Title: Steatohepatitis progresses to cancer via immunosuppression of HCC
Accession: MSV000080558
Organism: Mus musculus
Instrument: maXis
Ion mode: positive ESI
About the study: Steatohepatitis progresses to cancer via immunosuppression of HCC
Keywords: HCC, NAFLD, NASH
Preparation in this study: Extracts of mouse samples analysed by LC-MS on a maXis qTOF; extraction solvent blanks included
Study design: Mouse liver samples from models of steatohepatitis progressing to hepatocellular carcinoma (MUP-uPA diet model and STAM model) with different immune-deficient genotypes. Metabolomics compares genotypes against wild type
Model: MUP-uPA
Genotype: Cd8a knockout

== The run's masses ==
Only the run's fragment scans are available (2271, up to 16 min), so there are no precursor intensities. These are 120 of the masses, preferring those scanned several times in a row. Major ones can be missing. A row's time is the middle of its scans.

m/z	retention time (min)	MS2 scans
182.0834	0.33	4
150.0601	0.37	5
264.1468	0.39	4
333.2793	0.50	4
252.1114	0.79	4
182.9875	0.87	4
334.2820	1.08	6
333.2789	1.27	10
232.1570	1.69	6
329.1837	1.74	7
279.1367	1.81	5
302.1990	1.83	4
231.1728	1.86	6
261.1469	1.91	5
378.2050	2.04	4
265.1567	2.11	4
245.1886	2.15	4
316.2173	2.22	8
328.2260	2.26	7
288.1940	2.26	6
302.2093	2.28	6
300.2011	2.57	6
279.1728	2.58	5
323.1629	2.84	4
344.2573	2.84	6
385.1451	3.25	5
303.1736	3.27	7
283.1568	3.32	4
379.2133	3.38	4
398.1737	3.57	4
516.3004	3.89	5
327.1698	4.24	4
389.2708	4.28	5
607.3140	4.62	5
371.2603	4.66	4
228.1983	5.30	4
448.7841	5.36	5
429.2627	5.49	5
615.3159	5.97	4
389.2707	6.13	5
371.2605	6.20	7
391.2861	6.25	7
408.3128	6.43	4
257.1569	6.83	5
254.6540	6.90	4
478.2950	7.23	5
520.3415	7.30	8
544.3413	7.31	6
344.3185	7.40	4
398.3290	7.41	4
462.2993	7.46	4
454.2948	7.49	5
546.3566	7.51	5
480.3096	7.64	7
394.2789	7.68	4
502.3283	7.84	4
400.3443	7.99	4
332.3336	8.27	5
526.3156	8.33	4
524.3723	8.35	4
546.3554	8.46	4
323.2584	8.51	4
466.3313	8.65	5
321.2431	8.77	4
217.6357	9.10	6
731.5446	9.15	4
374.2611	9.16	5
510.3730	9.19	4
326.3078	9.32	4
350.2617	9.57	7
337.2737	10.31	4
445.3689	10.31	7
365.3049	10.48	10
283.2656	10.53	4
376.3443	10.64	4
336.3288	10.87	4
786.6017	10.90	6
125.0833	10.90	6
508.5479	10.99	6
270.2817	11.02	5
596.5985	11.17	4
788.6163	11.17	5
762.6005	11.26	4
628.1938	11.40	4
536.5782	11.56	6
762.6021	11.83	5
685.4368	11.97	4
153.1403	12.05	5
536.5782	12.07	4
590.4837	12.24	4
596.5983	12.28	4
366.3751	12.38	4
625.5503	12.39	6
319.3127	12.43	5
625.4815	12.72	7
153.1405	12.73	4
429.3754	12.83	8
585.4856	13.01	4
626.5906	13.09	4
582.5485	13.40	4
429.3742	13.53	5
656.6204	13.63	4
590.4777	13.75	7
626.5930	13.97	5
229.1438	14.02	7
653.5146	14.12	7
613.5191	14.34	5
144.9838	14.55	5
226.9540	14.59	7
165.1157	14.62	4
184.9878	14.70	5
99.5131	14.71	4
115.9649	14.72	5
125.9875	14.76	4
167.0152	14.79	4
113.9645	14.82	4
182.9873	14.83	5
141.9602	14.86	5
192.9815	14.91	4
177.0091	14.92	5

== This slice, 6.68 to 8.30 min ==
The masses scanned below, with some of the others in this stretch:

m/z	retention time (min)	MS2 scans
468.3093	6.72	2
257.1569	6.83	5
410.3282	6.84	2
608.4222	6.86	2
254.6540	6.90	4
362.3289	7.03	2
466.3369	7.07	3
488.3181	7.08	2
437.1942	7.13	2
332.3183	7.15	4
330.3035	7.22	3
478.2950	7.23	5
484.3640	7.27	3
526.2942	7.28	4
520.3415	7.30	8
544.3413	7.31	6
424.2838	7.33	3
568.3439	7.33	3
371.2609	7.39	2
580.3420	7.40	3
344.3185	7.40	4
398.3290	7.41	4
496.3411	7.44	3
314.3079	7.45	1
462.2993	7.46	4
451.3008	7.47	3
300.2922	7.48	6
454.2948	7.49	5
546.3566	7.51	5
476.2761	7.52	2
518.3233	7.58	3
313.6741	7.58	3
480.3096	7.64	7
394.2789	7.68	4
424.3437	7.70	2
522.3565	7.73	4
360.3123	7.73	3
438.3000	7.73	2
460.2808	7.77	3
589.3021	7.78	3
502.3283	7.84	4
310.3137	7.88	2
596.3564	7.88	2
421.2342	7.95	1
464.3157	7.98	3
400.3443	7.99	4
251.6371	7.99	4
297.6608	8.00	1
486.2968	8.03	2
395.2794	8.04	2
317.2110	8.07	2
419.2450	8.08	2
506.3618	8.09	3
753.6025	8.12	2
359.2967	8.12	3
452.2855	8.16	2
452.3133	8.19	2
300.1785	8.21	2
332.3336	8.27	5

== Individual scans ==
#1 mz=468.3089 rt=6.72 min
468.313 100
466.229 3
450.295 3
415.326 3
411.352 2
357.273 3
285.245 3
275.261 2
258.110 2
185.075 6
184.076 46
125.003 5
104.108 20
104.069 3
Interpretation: Level 3: C22H46NO7P | [M+H]+ | LPC 14:0 or isomer. Branching and the place of the chain on the backbone are not determined.
Annotated peaks:
104.108 C5H14NO+
184.076 C12H10NO+
258.110 C8H21NO6P+
450.295 C22H45NO6P+
468.313 C22H47NO7P+ precursor

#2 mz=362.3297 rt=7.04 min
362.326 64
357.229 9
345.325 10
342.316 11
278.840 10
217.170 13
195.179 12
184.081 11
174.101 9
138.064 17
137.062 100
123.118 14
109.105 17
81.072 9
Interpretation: Best ion formula, uncertain: C20H44NO4+. A better scan would help confirm this. Much of the strong signal is not assigned to this ion.

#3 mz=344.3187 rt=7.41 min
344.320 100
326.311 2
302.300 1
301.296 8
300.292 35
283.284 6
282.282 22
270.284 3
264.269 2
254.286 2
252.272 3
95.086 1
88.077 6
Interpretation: Ion C20H42NO3+, likely [M+H]+ of C20H41NO3; structure open.
Annotated peaks:
88.077 C4H10NO+
254.286 C17H36N+
264.269 C18H34N+
282.282 C18H36NO+
300.292 C18H38NO2+
344.320 C20H42NO3+ precursor
Structure candidates for C20H41NO3 [M+H]+, most likely first:
4-(hydroxymethyl)-2-methyl-6-tetradecyl-1,3-oxazinan-5-ol, CCCCCCCCCCCCCCC1OC(C)NC(CO)C1O 10%
not listed 90%

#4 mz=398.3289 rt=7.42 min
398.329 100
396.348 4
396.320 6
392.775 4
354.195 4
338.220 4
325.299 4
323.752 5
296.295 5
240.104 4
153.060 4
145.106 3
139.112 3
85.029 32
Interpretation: The ion is C23H44NO4+. A better scan would help confirm this.

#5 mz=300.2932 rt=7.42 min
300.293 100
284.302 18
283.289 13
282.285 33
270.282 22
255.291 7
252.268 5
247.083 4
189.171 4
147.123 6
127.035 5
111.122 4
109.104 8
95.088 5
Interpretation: Mass differences fit CH2O to 270.282.

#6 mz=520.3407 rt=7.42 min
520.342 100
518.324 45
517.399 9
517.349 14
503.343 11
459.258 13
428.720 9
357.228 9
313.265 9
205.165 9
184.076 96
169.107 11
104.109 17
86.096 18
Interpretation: A weak lead: LPC 18:2, C26H50NO7P, [M+H]+.
Annotated peaks:
86.096 C5H12N+
184.076 C12H10NO+
520.342 C26H51NO7P+ precursor

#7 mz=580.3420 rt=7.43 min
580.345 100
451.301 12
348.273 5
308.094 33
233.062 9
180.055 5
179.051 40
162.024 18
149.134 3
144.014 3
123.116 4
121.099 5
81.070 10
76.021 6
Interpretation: [M+H]+ of C30H49N3O6S; a weak lead is CC(C)=CCCC(C)=CCCC(C)=CCCC(C)=CCSCC(NC(=O)CCC(N)C(=O)O)C(=O)NCC(=O)O or something close to it. Likely class: Carboxylic acids and derivatives.
Annotated peaks:
76.021 C2H6NS+
81.070 C6H9+
123.116 C9H15+
149.134 C11H17+
233.062 C13H13O2S+
451.301 C25H43N2O3S+
580.345 C30H50N3O6S+ precursor

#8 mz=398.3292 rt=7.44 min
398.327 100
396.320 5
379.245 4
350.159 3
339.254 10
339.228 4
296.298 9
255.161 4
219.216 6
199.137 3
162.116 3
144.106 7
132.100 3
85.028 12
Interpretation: The ion is C23H44NO4+. A better scan would help confirm this.

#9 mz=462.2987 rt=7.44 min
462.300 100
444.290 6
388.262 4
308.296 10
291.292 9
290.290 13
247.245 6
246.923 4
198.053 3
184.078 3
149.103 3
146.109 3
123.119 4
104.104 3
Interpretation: Best ion formula, uncertain: C23H45NO6P+. A better scan would help confirm this.

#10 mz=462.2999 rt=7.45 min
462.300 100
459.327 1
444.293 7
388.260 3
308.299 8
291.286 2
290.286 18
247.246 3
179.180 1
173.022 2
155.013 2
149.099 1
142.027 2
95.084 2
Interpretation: Probably LPE O-18:3, C23H44NO6P, as [M+H]+.
Annotated peaks:
95.084 C7H11+
142.027 C2H9NO4P+
179.180 C13H23+
290.286 C20H36N+
388.260 C20H39NO4P+
462.300 C23H45NO6P+ precursor

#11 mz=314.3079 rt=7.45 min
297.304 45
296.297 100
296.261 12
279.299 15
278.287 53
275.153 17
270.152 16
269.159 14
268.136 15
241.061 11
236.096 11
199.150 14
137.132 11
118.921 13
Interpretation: Best ion formula, uncertain: C19H40NO2+.

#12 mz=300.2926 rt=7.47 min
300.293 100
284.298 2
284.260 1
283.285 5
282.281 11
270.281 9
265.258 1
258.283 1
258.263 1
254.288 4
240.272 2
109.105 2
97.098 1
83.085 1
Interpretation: Best ion formula, uncertain: C18H38NO2+.
Annotated peaks:
83.085 C6H11+
270.281 C17H36NO+
282.281 C18H36NO+
284.260 C17H34NO2+
300.293 C18H38NO2+ precursor

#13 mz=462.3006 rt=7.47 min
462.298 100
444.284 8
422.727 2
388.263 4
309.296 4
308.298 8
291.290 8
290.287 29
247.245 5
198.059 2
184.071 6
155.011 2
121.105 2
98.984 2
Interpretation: Probably LPE O-18:3, C23H44NO6P, as [M+H]+.
Annotated peaks:
98.984 H4O4P+
184.071 C5H15NO4P+
290.287 C20H36N+
388.263 C20H39NO4P+
444.284 C23H43NO5P+
462.298 C23H45NO6P+ precursor

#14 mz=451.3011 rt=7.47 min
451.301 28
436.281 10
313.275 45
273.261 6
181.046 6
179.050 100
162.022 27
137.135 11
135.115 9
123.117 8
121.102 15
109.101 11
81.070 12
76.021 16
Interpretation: Best ion formula, uncertain: C25H43N2O3S+. A better scan would help confirm this.
Annotated peaks:
76.021 C2H6NS+
81.070 C6H9+
109.101 C8H13+
121.102 C9H13+
123.117 C9H15+
162.022 C5H8NO3S+
179.050 C13H7O+
273.261 C17H37S+
313.275 C19H37O3+
451.301 C25H43N2O3S+ precursor
Structure candidates for C25H42N2O3S [M+H]+, most likely first:
S-[(2E,6E,10E)-geranylgeranyl]-cysteinylglycine, CC(C)=CCCC(C)=CCCC(C)=CCCC(C)=CCSCC(N)C(=O)NCC(=O)O 27%
not listed 73%

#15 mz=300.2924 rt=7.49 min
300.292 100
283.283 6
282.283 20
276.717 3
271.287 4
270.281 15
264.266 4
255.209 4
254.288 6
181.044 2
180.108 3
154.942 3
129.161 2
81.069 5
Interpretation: Best ion formula, uncertain: C18H38NO2+.

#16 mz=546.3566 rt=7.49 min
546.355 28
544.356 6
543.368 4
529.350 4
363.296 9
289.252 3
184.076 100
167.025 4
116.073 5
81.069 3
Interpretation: Ion C28H53NO7P+, likely [M+H]+ of C28H52NO7P; structure open. Likely class: Glycerophospholipids.
Annotated peaks:
184.076 C12H10NO+
546.355 C28H53NO7P+ precursor

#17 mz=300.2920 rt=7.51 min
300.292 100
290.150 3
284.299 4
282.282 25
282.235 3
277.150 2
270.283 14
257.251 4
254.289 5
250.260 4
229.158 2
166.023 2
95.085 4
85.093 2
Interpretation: The ion is C18H38NO2+.

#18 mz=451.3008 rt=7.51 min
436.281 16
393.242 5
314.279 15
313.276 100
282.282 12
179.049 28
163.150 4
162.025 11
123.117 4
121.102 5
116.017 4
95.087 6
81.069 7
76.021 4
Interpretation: Best ion formula, uncertain: C25H43N2O3S+. A better scan would help confirm this.
Annotated peaks:
81.069 C6H9+
95.087 C7H11+
121.102 C9H13+
123.117 C9H15+
163.150 C12H19+
282.282 C18H36NO+
393.242 C23H37O3S+
Structure candidates for C25H42N2O3S [M+H]+, most likely first:
S-[(2E,6E,10E)-geranylgeranyl]-cysteinylglycine, CC(C)=CCCC(C)=CCCC(C)=CCCC(C)=CCSCC(N)C(=O)NCC(=O)O 27%
not listed 73%

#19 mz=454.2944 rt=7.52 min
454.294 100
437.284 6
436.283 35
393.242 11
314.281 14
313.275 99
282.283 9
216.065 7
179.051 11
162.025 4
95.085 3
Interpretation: lysophosphatidylethanolamine; LPE 16:0; C21H44NO7P; [M+H]+.
Annotated peaks:
313.275 C19H37O3+
393.242 C19H38O6P+
436.283 C21H43NO6P+
454.294 C21H45NO7P+ precursor

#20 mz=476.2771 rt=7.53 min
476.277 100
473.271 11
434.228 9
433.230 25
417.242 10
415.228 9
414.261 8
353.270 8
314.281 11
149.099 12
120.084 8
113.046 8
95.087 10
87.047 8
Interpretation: Appears at about the same time as scan 19, and together they fit one molecule, C21H44NO7P, as [M+H]+ there and [M+Na]+ here. That would make the ion C21H44NNaO7P+.

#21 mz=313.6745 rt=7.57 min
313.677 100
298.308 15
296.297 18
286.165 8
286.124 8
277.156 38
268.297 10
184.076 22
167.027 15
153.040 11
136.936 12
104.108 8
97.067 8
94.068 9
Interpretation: Fragments with one fitting formula: 104.108 C5H14NO+. Commonly read as 104.108 (choline), though other structures fit.

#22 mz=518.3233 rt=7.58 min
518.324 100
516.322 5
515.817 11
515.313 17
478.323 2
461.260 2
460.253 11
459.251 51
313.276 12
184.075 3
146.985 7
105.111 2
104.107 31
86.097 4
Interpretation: A weak lead: LPC 16:0, C24H50NO7P, [M+Na]+.
Annotated peaks:
86.097 C5H12N+
104.107 C5H14NO+
146.985 C4H4O4P+
184.075 C12H10NO+
459.251 C21H41NaO7P+
518.324 C24H50NNaO7P+ precursor

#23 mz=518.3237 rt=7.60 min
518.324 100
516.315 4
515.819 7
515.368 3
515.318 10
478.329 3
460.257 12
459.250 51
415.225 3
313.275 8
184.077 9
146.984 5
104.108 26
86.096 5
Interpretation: A weak lead: LPC 16:0, C24H50NO7P, [M+Na]+.
Annotated peaks:
86.096 C5H12N+
104.108 C5H14NO+
146.984 C4H4O4P+
184.077 C12H10NO+
313.275 C19H37O3+
459.250 C21H41NaO7P+
518.324 C24H50NNaO7P+ precursor

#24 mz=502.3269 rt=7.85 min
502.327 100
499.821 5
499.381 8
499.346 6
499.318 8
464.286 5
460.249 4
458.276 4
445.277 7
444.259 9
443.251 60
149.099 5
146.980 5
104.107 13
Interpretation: The ion is C24H50NNaO6P+. Likely class: Glycerophospholipids.
Annotated peaks:
104.107 C5H14NO+
146.980 C2H5NaO4P+
443.251 C21H41NaO6P+
502.327 C24H50NNaO6P+ precursor

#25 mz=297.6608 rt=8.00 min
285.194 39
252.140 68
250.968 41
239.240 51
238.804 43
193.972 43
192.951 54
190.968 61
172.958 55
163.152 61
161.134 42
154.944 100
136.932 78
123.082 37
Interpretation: No annotation.

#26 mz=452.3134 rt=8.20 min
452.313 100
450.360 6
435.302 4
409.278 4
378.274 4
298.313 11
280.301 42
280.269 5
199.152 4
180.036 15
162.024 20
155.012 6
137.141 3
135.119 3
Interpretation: Ion C22H47NO6P+, likely [M+H]+ of C22H46NO6P; structure open.
Annotated peaks:
280.301 C19H38N+
298.313 C19H40NO+
378.274 C19H41NO4P+
452.313 C22H47NO6P+ precursor

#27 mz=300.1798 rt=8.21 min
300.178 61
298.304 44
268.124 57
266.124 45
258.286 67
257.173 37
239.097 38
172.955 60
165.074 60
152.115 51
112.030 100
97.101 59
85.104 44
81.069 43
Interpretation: Mass differences fit HNCO to 257.173, C8H13NO5 to 97.101. Fragments with one fitting formula: 97.101 C7H13+.

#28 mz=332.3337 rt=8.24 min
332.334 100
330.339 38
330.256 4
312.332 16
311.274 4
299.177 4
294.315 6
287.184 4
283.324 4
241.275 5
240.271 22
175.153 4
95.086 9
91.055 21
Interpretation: Best ion formula, uncertain: C23H42N+.

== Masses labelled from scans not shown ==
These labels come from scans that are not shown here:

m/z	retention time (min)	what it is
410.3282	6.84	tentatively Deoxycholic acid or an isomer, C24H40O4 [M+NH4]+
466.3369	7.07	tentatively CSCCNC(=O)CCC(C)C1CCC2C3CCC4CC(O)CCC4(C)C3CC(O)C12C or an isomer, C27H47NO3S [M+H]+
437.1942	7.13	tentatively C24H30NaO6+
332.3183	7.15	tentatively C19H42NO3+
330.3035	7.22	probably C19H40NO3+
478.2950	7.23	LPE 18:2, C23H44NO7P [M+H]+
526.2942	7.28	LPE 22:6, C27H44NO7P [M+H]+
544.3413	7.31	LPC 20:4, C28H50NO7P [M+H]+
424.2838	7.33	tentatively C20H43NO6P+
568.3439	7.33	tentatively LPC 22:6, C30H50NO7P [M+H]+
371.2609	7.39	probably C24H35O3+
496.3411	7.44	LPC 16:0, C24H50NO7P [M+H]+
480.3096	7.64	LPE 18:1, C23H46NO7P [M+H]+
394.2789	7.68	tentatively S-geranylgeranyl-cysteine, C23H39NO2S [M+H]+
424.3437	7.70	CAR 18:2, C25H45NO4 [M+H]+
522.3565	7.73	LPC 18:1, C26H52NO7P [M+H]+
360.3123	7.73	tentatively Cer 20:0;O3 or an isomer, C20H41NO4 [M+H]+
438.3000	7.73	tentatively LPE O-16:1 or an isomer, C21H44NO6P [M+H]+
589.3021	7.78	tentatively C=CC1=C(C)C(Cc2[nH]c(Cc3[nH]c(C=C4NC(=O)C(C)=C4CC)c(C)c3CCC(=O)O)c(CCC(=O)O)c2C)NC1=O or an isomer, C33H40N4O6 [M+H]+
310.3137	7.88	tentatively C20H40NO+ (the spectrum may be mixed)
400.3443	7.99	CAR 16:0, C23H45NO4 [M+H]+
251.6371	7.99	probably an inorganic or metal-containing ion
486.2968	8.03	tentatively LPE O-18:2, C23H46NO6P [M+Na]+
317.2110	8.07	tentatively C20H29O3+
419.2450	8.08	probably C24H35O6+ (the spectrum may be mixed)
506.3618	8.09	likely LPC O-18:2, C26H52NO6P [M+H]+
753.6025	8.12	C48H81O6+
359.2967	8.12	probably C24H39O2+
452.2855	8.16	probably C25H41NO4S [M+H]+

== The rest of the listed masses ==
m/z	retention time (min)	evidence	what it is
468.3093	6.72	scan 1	tentatively LPC 14:0 or an isomer, C22H46NO7P [M+H]+
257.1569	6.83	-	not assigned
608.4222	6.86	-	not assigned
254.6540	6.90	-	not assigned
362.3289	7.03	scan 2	tentatively C20H44NO4+ (the spectrum may be mixed)
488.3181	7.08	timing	probably [M+Na]+ of the molecule that gives 466.3369 (C27H47NO3S)
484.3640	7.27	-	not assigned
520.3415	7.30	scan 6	tentatively LPC 18:2, C26H50NO7P [M+H]+
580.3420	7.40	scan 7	tentatively CC(C)=CCCC(C)=CCCC(C)=CCCC(C)=CCSCC(NC(=O)CCC(N)C(=O)O)C(=O)NCC(=O)O or an isomer, C30H49N3O6S [M+H]+
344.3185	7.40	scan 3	probably C20H41NO3 [M+H]+
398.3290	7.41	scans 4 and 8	probably C23H44NO4+
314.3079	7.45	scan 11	tentatively C19H40NO2+
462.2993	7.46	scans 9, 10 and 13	likely LPE O-18:3, C23H44NO6P [M+H]+
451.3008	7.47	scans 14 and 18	tentatively C25H43N2O3S+
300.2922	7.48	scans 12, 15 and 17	tentatively C18H38NO2+
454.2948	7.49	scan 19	LPE 16:0, C21H44NO7P [M+H]+
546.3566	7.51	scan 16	probably C28H52NO7P [M+H]+
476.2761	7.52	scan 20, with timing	probably [M+Na]+ of the molecule that gives 454.2948 (LPE 16:0)
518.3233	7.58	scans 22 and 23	tentatively LPC 16:0, C24H50NO7P [M+Na]+
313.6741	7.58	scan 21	not assigned
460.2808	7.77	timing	probably [M+Na]+ of the molecule that gives 438.3000 (tentatively LPE O-16:1 or an isomer)
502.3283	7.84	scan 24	C24H50NNaO6P+
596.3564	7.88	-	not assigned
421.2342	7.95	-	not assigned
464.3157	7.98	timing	probably [M+H]+ of the molecule that gives 486.2968 (tentatively LPE O-18:2)
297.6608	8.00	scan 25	not assigned
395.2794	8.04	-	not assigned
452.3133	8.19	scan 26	probably C22H46NO6P [M+H]+
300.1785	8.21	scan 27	not assigned
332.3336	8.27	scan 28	tentatively C23H42N+

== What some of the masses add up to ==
- At 7.07 min, 2 masses probably come from one molecule, tentatively CSCCNC(=O)CCC(C)C1CCC2C3CCC4CC(O)CCC4(C)C3CC(O)C12C or an isomer (C27H47NO3S): 466.3369 [M+H]+ and 488.3181 [M+Na]+.
- At 7.49 min, 2 masses probably come from one molecule, LPE 16:0 (C21H44NO7P): 454.2948 [M+H]+ and 476.2761 [M+Na]+.
- At 7.73 min, 2 masses probably come from one molecule, tentatively LPE O-16:1 or an isomer (C21H44NO6P): 438.3000 [M+H]+ and 460.2808 [M+Na]+.
- At 8.03 min, 2 masses probably come from one molecule, tentatively LPE O-18:2 (C23H46NO6P): 486.2968 [M+Na]+ and 464.3157 [M+H]+.